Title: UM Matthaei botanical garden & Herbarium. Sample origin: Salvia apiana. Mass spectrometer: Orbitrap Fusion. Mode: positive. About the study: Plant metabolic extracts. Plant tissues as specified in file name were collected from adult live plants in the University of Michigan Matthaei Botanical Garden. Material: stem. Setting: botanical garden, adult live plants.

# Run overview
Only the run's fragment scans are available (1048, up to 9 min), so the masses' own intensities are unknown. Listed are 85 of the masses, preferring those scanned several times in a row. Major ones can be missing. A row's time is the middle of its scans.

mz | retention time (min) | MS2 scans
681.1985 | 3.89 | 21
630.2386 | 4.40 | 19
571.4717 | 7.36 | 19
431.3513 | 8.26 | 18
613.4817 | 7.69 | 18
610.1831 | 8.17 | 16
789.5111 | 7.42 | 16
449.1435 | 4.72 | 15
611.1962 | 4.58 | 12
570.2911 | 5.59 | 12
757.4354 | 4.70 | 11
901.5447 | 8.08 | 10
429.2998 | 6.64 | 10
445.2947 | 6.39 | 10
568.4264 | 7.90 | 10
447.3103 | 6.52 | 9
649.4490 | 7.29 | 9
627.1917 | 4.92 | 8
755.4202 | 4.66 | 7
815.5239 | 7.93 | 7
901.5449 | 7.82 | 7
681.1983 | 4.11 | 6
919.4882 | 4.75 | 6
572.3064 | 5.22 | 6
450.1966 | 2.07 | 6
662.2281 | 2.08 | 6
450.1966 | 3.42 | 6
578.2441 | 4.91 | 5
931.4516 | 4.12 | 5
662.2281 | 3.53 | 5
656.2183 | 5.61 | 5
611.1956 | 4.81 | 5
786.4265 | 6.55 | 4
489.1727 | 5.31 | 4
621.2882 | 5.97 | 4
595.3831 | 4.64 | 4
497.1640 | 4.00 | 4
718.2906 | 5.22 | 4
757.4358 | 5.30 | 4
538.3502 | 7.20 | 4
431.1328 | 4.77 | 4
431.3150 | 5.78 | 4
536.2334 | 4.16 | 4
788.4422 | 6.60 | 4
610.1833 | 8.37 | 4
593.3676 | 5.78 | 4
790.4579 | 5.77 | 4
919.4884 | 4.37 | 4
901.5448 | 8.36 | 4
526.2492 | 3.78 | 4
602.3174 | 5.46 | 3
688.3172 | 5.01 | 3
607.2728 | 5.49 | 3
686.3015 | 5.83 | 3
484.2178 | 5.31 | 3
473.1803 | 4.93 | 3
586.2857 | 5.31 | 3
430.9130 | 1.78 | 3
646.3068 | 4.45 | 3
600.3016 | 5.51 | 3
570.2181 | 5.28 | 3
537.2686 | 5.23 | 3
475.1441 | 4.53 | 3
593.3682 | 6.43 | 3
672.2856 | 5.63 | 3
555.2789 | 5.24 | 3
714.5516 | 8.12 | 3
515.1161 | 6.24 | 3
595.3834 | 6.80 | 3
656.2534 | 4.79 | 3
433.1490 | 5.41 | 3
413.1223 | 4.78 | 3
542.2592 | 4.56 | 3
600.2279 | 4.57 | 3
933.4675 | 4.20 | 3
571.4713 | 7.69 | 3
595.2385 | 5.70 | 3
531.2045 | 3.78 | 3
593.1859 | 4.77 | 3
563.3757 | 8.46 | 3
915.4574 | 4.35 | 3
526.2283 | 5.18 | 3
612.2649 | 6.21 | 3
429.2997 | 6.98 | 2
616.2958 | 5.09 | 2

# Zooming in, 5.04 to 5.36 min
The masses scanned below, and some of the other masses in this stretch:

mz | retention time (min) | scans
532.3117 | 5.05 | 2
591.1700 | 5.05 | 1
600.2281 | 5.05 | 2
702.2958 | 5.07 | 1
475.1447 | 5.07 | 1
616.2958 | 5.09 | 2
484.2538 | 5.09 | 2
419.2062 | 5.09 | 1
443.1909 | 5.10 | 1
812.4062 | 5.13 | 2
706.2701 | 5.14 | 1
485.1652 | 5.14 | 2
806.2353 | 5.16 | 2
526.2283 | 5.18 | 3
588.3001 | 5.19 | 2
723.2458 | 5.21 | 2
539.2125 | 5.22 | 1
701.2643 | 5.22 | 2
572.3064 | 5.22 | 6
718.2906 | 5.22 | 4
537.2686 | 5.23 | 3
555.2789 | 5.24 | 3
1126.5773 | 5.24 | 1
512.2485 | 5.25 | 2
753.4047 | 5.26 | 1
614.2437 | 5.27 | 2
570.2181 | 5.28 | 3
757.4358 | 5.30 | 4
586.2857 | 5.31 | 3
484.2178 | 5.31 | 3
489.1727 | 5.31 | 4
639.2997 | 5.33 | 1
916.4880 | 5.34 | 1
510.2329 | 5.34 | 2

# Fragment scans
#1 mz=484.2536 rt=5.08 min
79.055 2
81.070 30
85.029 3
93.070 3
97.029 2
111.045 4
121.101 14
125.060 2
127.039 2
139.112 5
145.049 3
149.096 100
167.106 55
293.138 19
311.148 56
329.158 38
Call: Ion C24H38NO9+, likely [M+NH4]+ of C24H34O9; structure open. (p = 0.99). Class: Saccharolipids.
Annotated peaks:
- m/z 81.070 C6H9+
- m/z 111.045 C6H7O2+
- m/z 121.101 C9H13+
- m/z 139.112 C9H15O+
- m/z 149.096 C10H13O+
- m/z 167.106 C10H15O2+
- m/z 293.138 C16H21O5+ (C8H17NO4 lost)
- m/z 311.148 C16H23O6+ (C8H15NO3 lost)
- m/z 329.158 C16H25O7+ (C8H13NO2 lost)

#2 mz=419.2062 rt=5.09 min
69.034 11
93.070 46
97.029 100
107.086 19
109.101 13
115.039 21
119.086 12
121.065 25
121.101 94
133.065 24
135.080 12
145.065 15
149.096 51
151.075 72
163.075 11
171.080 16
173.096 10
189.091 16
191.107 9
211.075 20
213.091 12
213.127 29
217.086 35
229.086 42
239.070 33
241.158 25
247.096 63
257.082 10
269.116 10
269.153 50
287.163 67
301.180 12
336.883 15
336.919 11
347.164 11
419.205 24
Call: Tentative composition C23H31O7+. (p = 0.58).
Annotated peaks:
- m/z 69.034 C4H5O+
- m/z 93.070 C7H9+
- m/z 97.029 C5H5O2+
- m/z 107.086 C8H11+
- m/z 109.101 C8H13+
- m/z 115.039 C5H7O3+
- m/z 119.086 C9H11+
- m/z 121.065 C8H9O+
- m/z 121.101 C9H13+
- m/z 133.065 C9H9O+
- m/z 135.080 C9H11O+
- m/z 145.065 C10H9O+
- m/z 149.096 C10H13O+
- m/z 151.075 C9H11O2+
- m/z 163.075 C10H11O2+
- m/z 171.080 C12H11O+
- m/z 173.096 C12H13O+
- m/z 189.091 C12H13O2+
- m/z 191.107 C12H15O2+
- m/z 211.075 C14H11O2+
- m/z 213.091 C14H13O2+
- m/z 213.127 C15H17O+
- m/z 217.086 C13H13O3+
- m/z 229.086 C14H13O3+ (C9H18O4 lost)
- m/z 241.158 C17H21O+ (C6H10O6 lost)
- m/z 247.096 C14H15O4+ (C9H16O3 lost)
- m/z 257.082 C15H13O4+ (C8H18O3 lost)
- m/z 269.116 C17H17O3+ (C6H14O4 lost)
- m/z 269.153 C18H21O2+ (C5H10O5 lost)
- m/z 287.163 C18H23O3+ (C5H8O4 lost)
- m/z 301.180 C19H25O3+ (C4H6O4 lost)
- m/z 347.164 C23H23O3+
- m/z 419.205 C23H31O7+ (precursor)

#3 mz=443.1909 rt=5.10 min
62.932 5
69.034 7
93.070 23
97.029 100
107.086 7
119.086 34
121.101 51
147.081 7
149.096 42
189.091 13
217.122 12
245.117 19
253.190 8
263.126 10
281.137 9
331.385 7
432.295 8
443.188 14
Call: Tentative composition C21H31O10+. (p = 0.82).
Annotated peaks:
- m/z 69.034 C4H5O+
- m/z 93.070 C7H9+
- m/z 97.029 C5H5O2+
- m/z 107.086 C8H11+
- m/z 119.086 C9H11+
- m/z 121.101 C9H13+
- m/z 147.081 C10H11O+
- m/z 149.096 C10H13O+
- m/z 189.091 C12H13O2+
- m/z 217.122 C14H17O2+
- m/z 245.117 C15H17O3+ (C6H14O7 lost)
- m/z 443.188 C21H31O10+ (precursor)

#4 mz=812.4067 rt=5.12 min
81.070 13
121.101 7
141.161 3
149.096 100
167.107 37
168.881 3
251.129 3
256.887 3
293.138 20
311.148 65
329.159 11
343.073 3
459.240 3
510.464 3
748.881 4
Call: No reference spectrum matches. Formula: undetermined. Low-mass fragments fit 121.101 C9H13+, 81.070 C6H9+.

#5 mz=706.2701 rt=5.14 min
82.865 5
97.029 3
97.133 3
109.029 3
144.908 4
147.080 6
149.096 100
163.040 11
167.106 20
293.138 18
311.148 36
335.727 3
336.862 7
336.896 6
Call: Tentative composition C32H45NNaO15+. Another ion of the same compound would help confirm this. (p = 0.70).
Annotated peaks:
- m/z 147.080 C10H11O+
- m/z 149.096 C10H13O+
- m/z 163.040 C9H7O3+
- m/z 167.106 C10H15O2+
- m/z 293.138 C16H21O5+

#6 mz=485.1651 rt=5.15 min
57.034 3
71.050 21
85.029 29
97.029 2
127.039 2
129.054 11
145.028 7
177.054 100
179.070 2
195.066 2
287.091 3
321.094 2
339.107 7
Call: Ion formula C22H29O12+; adduct and structure open. (p = 0.99).
Annotated peaks:
- m/z 71.050 C4H7O+
- m/z 85.029 C4H5O2+
- m/z 129.054 C6H9O3+
- m/z 145.028 C9H5O2+
- m/z 177.054 C10H9O3+
- m/z 339.107 C16H19O8+ (C6H10O4 lost)

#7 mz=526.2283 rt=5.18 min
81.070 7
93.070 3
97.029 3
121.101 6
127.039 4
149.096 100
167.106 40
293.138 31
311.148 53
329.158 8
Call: Ion C25H36NO11+, likely [M+NH4]+ of C25H32O11; structure open. (p = 0.99).
Annotated peaks:
- m/z 81.070 C6H9+
- m/z 121.101 C9H13+
- m/z 149.096 C10H13O+
- m/z 167.106 C10H15O2+
- m/z 293.138 C16H21O5+
- m/z 311.148 C16H23O6+
- m/z 329.158 C16H25O7+ (C9H11NO4 lost)

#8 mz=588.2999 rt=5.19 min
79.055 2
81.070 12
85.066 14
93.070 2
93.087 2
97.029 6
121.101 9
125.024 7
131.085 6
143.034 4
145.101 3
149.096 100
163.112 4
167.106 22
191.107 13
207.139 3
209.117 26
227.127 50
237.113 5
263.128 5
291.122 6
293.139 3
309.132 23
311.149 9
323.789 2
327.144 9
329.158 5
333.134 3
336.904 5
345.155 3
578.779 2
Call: Ion C28H46NO12+, likely [M+NH4]+ of C28H42O12; structure open. (p = 0.96).
Annotated peaks:
- m/z 81.070 C6H9+
- m/z 85.066 C5H9O+
- m/z 97.029 C5H5O2+
- m/z 121.101 C9H13+
- m/z 125.024 C6H5O3+
- m/z 131.085 C10H11+
- m/z 143.034 C6H7O4+
- m/z 149.096 C10H13O+
- m/z 167.106 C10H15O2+
- m/z 191.107 C12H15O2+
- m/z 209.117 C12H17O3+
- m/z 227.127 C12H19O4+
- m/z 237.113 C13H17O4+
- m/z 263.128 C15H19O4+
- m/z 291.122 C16H19O5+
- m/z 309.132 C16H21O6+
- m/z 311.149 C16H23O6+
- m/z 327.144 C16H23O7+
- m/z 329.158 C16H25O7+

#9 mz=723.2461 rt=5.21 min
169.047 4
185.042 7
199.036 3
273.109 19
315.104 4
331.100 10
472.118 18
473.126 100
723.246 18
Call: Ion C32H44NaO17+, likely [M+Na]+ of C32H44O17; structure open. (p = 0.85).
Annotated peaks:
- m/z 169.047 C6H10NaO4+
- m/z 185.042 C6H10NaO5+
- m/z 273.109 C14H18NaO4+
- m/z 331.100 C12H20NaO9+
- m/z 472.118 C18H25NaO13+•
- m/z 473.126 C18H26NaO13+
- m/z 723.246 C32H44NaO17+ (precursor)

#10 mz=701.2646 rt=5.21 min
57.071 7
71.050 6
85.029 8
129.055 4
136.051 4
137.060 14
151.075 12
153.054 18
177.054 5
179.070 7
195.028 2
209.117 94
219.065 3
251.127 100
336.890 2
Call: Appears at about the same time as scan 9, and the two masses fit one molecule, C32H44O17, as [M+Na]+ there and [M+H]+ here. The ion is then C32H45O17+.
Annotated peaks:
- m/z 57.071 C4H9+
- m/z 71.050 C4H7O+
- m/z 85.029 C4H5O2+
- m/z 137.060 C8H9O2+
- m/z 151.075 C9H11O2+
- m/z 153.054 C8H9O3+
- m/z 177.054 C10H9O3+
- m/z 179.070 C10H11O3+
- m/z 209.117 C12H17O3+
- m/z 251.127 C14H19O4+

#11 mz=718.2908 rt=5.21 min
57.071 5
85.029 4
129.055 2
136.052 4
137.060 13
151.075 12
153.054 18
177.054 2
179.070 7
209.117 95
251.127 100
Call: Elutes with scan 9, and together they fit one molecule, C32H44O17, as [M+Na]+ there and [M+NH4]+ here. So this ion is probably C32H48NO17+.
Annotated peaks:
- m/z 57.071 C4H9+
- m/z 137.060 C8H9O2+
- m/z 151.075 C9H11O2+
- m/z 153.054 C8H9O3+
- m/z 179.070 C10H11O3+
- m/z 209.117 C12H17O3+
- m/z 251.127 C14H19O4+

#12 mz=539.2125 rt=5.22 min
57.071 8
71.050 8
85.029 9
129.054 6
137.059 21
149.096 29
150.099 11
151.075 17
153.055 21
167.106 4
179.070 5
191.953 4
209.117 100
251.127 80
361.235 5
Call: Tentative composition C26H35O12+. (p = 0.70).
Annotated peaks:
- m/z 57.071 C4H9+
- m/z 71.050 C4H7O+
- m/z 85.029 C4H5O2+
- m/z 129.054 C6H9O3+
- m/z 137.059 C8H9O2+
- m/z 149.096 C10H13O+
- m/z 151.075 C9H11O2+
- m/z 153.055 C8H9O3+
- m/z 167.106 C10H15O2+
- m/z 179.070 C10H11O3+
- m/z 209.117 C12H17O3+
- m/z 251.127 C14H19O4+
- m/z 361.235 C22H33O4+ (C4H2O8 lost)

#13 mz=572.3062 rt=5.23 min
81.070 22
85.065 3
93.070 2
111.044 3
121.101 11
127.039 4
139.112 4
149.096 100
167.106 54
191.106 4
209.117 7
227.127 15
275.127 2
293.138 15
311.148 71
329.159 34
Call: Ion C28H46NO11+, likely [M+NH4]+ of C28H42O11; structure open. (p = 0.99). Class: Saccharolipids.
Annotated peaks:
- m/z 81.070 C6H9+
- m/z 121.101 C9H13+
- m/z 149.096 C10H13O+
- m/z 167.106 C10H15O2+
- m/z 209.117 C12H17O3+
- m/z 227.127 C12H19O4+
- m/z 293.138 C16H21O5+
- m/z 311.148 C16H23O6+
- m/z 329.159 C16H25O7+
Possible structures for C28H42O11 [M+NH4]+ (probability):
- CC(C)(O)C1CC=C(C(=O)OCC2OC(OCCC=CCC3C(=O)CCC3CC(=O)O)C(O)C(O)C2O)CC1 (0.44)
- none of these (0.56)

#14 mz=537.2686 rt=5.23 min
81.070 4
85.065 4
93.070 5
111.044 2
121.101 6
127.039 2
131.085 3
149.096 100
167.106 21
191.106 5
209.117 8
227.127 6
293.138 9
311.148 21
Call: Comes out with scan 13, and together they fit one molecule, C28H42O11, as [M+NH4]+ there and [M+H-H2O]+ here. So this ion is probably C28H41O10+.
Annotated peaks:
- m/z 85.065 C5H9O+
- m/z 93.070 C7H9+
- m/z 121.101 C9H13+
- m/z 149.096 C10H13O+
- m/z 167.106 C10H15O2+
- m/z 191.106 C12H15O2+
- m/z 209.117 C12H17O3+
- m/z 227.127 C12H19O4+
- m/z 293.138 C16H21O5+
- m/z 311.148 C16H23O6+

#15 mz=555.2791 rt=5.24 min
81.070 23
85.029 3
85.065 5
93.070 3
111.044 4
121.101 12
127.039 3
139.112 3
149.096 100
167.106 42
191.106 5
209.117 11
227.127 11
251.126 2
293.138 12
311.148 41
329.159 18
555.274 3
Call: Comes out with scan 13, and together they fit one molecule, C28H42O11, as [M+NH4]+ there and [M+H]+ here. That would make the ion C28H43O11+.
Annotated peaks:
- m/z 81.070 C6H9+
- m/z 85.065 C5H9O+
- m/z 121.101 C9H13+
- m/z 149.096 C10H13O+
- m/z 167.106 C10H15O2+
- m/z 191.106 C12H15O2+
- m/z 209.117 C12H17O3+
- m/z 227.127 C12H19O4+
- m/z 293.138 C16H21O5+
- m/z 311.148 C16H23O6+
- m/z 329.159 C16H25O7+
- m/z 555.274 C28H43O11+ (precursor)

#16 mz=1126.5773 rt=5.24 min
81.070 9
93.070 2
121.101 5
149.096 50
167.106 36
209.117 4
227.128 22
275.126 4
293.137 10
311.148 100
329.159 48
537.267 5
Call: Elutes with scan 13, and the two masses fit one molecule, C28H42O11, as [M+NH4]+ there and [2M+NH4]+ here. That would make the ion C56H88NO22+.
Annotated peaks:
- m/z 81.070 C6H9+
- m/z 121.101 C9H13+
- m/z 149.096 C10H13O+
- m/z 167.106 C10H15O2+
- m/z 227.128 C12H19O4+
- m/z 293.137 C16H21O5+
- m/z 311.148 C16H23O6+
- m/z 329.159 C16H25O7+

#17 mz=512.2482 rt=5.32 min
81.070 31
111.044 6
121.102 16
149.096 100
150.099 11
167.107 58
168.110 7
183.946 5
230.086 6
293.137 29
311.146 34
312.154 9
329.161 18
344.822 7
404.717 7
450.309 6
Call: Ion C25H38NO10+, likely [M+NH4]+ of C25H34O10; structure open. (p = 0.96). Class: Saccharolipids.
Annotated peaks:
- m/z 81.070 C6H9+
- m/z 111.044 C6H7O2+
- m/z 121.102 C9H13+
- m/z 149.096 C10H13O+
- m/z 167.107 C10H15O2+
- m/z 230.086 C6H16NO8+
- m/z 329.161 C16H25O7+ (C9H13NO3 lost)

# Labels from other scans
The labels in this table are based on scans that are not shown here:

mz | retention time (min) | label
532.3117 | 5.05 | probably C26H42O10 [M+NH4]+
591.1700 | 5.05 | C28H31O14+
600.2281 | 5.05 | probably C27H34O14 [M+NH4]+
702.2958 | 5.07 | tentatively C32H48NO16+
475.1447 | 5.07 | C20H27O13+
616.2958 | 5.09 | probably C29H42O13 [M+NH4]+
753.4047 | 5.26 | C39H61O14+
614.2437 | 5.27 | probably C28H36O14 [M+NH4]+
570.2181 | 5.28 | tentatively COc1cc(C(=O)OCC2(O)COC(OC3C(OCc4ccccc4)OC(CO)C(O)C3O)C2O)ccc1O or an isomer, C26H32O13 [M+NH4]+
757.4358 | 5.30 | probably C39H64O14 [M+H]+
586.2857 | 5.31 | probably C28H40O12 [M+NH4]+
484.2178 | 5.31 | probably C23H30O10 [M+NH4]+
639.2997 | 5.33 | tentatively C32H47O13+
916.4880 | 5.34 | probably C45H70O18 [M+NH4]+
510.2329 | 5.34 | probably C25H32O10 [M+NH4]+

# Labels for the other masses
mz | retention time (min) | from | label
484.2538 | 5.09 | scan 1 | probably C24H34O9 [M+NH4]+
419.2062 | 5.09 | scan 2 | tentatively C23H31O7+
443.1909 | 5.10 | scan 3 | tentatively C21H31O10+
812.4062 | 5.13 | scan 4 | unassigned
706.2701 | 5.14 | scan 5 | tentatively C32H45NNaO15+
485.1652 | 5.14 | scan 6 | C22H29O12+
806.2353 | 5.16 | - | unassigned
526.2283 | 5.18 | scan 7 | probably C25H32O11 [M+NH4]+
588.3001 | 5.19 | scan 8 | probably C28H42O12 [M+NH4]+
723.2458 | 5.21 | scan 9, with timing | probably [M+Na]+ of the molecule that gives 718.2906 (C32H44O17)
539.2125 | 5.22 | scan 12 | tentatively C26H35O12+
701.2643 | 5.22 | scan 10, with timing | probably [M+H]+ of the molecule that gives 718.2906 (C32H44O17)
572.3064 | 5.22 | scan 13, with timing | probably [M+NH4]+ of the molecule that gives 555.2789 (C28H42O11)
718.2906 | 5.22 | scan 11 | probably C32H44O17 [M+NH4]+
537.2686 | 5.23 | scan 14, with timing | probably [M+H-H2O]+ of the molecule that gives 555.2789 (C28H42O11)
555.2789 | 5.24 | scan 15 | probably C28H42O11 [M+H]+
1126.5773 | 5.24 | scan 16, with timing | probably [2M+NH4]+ of the molecule that gives 555.2789 (C28H42O11)
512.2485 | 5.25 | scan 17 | probably C25H34O10 [M+NH4]+
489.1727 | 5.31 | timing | probably [M+Na]+ of the molecule that gives 484.2178 (C23H30O10)

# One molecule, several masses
- At 5.22 min, 3 masses probably come from one molecule, C32H44O17: 718.2906 [M+NH4]+, 701.2643 [M+H]+ and 723.2458 [M+Na]+.
- At 5.24 min, 4 masses probably come from one molecule, C28H42O11: 555.2789 [M+H]+, 572.3064 [M+NH4]+, 537.2686 [M+H-H2O]+ and 1126.5773 [2M+NH4]+.
- At 5.31 min, 2 masses probably come from one molecule, C23H30O10: 484.2178 [M+NH4]+ and 489.1727 [M+Na]+.